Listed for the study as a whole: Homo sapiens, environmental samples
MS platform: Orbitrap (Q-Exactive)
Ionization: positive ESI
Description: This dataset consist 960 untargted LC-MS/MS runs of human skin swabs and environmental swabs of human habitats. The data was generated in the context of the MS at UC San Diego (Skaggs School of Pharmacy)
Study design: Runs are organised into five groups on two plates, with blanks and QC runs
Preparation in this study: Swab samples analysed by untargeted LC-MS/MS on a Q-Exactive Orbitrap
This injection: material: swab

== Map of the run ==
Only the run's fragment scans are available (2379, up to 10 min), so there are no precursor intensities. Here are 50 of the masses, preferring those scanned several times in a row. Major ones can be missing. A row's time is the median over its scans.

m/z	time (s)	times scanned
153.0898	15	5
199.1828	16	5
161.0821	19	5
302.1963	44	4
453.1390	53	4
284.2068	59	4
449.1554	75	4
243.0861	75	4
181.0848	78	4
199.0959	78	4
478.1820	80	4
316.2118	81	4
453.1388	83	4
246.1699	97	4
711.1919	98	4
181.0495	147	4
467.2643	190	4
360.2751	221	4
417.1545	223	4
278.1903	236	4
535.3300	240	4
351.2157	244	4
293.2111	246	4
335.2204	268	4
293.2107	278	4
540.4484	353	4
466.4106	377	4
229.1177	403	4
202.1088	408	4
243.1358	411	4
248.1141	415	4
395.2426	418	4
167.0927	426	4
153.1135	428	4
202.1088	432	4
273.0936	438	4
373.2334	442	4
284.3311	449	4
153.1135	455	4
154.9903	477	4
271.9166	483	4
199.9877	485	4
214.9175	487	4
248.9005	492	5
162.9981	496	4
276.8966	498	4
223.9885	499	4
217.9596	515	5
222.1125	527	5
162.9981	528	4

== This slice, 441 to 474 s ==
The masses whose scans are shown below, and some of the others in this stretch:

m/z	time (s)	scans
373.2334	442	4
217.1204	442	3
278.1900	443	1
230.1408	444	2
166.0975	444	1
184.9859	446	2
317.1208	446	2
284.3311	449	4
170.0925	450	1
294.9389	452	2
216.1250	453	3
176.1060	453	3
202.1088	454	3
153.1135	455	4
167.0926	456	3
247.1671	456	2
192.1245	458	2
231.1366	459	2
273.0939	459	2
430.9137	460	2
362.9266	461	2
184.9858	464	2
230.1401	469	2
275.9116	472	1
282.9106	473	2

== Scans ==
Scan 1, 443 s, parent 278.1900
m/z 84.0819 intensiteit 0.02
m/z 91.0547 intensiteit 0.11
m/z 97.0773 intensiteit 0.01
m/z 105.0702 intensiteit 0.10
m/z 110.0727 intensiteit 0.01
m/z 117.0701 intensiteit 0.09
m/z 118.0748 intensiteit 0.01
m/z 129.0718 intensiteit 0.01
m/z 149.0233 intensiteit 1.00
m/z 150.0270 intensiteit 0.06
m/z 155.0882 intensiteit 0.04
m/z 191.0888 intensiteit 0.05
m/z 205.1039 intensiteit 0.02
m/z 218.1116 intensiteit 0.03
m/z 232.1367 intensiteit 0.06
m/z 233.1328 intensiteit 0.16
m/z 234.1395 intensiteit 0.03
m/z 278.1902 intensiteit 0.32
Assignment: Composition C20H24N+; not identified further. Much of the strong signal is not assigned to this ion.

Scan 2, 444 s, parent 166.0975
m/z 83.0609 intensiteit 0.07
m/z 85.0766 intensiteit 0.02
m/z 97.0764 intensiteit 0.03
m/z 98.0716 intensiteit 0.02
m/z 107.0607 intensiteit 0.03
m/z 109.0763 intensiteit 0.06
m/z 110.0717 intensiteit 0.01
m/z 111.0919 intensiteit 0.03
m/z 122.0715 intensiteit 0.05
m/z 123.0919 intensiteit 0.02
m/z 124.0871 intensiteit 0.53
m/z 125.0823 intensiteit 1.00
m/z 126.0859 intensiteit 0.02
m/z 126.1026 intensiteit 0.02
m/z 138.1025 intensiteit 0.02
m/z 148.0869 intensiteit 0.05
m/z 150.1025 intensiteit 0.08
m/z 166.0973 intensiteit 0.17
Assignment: Composition C8H12N3O+; not identified further. This scan alone may not settle the call.

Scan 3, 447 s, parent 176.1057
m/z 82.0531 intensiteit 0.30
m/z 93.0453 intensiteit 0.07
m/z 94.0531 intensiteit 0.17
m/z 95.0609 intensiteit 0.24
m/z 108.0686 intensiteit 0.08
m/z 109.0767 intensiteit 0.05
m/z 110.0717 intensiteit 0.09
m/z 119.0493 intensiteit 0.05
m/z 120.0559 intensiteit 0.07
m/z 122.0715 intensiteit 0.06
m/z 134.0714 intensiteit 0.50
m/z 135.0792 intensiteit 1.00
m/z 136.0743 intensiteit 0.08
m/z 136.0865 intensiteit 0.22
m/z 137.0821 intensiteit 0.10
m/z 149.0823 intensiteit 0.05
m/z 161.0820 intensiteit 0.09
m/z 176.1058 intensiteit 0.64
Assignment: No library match. Formula: undetermined. By mass alone: 137.0821 C6H9N4+, 134.0714 C7H8N3+, 122.0715 C6H8N3+, 120.0559 C6H6N3+, 110.0717 C5H8N3+.

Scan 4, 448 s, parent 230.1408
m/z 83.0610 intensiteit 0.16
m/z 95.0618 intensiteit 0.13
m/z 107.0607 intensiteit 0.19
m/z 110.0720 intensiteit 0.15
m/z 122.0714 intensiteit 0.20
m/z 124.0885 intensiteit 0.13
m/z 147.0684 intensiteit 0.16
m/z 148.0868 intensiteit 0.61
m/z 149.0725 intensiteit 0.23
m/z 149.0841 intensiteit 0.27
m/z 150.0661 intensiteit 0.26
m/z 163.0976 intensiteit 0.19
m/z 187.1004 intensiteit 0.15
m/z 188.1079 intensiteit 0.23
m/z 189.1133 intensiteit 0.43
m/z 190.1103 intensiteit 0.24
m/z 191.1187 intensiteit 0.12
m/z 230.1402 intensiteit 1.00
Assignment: Tentative composition C12H16N5+. This ion alone may not settle the call.

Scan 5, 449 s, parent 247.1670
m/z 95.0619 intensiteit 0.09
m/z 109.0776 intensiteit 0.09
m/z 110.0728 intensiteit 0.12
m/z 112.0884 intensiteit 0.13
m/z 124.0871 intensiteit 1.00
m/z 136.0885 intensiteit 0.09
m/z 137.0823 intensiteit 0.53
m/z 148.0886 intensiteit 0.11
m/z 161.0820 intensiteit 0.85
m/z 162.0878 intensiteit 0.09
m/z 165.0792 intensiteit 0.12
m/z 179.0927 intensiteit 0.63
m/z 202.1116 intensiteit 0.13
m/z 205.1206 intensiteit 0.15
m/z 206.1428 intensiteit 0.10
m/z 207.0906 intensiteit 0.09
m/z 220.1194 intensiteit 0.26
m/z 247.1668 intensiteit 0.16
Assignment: Tentative composition C12H19N6+. This ion alone may not settle the call.
Annotated peaks:
  124.0871 = C6H10N3+
  137.0823 = C6H9N4+
  161.0820 = C8H9N4+ (C4H10N2 lost)
  205.1206 = C9H13N6+ (C3H6 lost)
  247.1668 = precursor

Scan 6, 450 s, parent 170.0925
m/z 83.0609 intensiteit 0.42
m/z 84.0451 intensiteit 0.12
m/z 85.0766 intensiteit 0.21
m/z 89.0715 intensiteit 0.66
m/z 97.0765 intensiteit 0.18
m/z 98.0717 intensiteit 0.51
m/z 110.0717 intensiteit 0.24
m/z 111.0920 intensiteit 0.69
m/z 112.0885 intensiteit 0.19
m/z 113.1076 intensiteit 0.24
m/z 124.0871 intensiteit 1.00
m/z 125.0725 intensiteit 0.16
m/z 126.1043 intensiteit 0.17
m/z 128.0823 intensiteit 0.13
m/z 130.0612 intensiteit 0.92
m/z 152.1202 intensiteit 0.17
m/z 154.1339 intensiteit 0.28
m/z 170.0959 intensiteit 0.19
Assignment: Likely formula C7H11N3O2 ([M+H]+, ion C7H12N3O2+).
Annotated peaks:
  83.0609 = C4H7N2+ (C3H5NO2 lost)
  84.0451 = C4H6NO+ (C3H6N2O lost)
  85.0766 = C4H9N2+ (C3H3NO2 lost)
  89.0715 = C3H9N2O+ (C4H3NO lost)
  97.0765 = C5H9N2+ (C2H3NO2 lost)
  98.0717 = C4H8N3+ (C3H4O2 lost)
  110.0717 = C5H8N3+ (C2H4O2 lost)
  111.0920 = C6H11N2+ (CHNO2 lost)
  124.0871 = C6H10N3+ (CH2O2 lost)
  128.0823 = C5H10N3O+ (C2H2O lost)
  130.0612 = C4H8N3O2+ (C3H4 lost)

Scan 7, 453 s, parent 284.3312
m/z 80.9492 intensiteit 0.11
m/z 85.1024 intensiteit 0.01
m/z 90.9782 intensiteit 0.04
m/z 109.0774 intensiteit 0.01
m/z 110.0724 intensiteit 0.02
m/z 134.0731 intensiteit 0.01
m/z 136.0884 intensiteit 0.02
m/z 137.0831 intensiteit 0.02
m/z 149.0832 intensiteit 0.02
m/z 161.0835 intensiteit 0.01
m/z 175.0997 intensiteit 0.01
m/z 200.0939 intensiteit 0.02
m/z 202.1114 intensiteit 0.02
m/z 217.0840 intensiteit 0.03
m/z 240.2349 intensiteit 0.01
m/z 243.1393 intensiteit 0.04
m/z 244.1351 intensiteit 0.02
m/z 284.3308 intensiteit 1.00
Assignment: Composition C19H42N+; not identified further. This scan alone may not settle the call.

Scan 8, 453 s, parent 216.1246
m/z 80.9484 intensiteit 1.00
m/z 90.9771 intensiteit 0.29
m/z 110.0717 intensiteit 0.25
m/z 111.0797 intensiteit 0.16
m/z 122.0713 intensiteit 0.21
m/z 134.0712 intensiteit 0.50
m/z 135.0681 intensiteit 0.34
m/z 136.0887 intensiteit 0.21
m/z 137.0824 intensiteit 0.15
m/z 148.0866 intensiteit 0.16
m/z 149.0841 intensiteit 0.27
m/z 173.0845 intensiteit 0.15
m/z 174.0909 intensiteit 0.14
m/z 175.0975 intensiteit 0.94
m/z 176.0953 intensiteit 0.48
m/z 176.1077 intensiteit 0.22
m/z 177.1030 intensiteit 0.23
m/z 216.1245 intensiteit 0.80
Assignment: Composition C11H14N5+; not identified further. This scan alone may not settle the call. Much of the strong signal is not assigned to this ion.

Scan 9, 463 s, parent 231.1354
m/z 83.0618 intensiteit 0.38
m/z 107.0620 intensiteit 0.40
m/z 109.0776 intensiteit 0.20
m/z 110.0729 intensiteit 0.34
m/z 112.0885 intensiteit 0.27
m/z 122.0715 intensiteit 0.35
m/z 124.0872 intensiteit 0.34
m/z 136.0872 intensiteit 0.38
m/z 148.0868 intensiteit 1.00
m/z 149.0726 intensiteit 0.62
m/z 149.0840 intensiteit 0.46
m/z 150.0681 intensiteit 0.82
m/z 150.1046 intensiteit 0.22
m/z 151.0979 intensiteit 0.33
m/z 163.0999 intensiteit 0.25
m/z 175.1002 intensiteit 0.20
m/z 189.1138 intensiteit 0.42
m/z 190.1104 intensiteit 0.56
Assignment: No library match. Formula: undetermined. By mass alone: 151.0979 C7H11N4+, 148.0868 C8H10N3+, 136.0872 C7H10N3+, 124.0872 C6H10N3+, 122.0715 C6H8N3+.

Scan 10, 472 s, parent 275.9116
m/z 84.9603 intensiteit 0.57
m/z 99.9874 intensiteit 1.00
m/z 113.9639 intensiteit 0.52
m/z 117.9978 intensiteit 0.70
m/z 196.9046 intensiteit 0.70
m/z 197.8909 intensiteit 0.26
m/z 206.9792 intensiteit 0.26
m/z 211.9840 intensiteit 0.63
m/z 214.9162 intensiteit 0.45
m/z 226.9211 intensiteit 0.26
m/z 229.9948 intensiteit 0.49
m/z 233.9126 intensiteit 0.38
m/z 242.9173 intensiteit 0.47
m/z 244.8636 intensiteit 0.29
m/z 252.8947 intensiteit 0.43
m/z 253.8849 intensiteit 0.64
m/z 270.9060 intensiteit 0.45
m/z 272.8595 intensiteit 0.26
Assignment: Likely inorganic or metal-containing ion.

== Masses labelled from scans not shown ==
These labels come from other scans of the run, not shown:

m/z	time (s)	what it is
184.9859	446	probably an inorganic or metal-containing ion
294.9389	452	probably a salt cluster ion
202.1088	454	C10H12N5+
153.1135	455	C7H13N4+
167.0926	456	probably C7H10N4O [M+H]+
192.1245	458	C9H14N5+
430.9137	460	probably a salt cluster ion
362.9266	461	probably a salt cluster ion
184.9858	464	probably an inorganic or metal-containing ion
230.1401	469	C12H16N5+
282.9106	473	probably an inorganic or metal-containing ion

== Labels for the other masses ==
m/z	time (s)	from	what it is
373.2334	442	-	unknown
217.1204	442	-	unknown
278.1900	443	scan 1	probably C20H24N+ (the spectrum may be mixed)
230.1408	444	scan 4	tentatively C12H16N5+
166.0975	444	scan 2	probably C8H12N3O+
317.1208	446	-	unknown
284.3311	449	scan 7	probably C19H42N+
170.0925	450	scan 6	probably C7H11N3O2 [M+H]+
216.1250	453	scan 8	probably C11H14N5+ (the spectrum may be mixed)
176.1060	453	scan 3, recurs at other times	unknown (perhaps background, or a peak's tail)
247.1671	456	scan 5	tentatively C12H19N6+
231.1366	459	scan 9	unknown
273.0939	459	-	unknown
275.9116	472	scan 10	probably an inorganic or metal-containing ion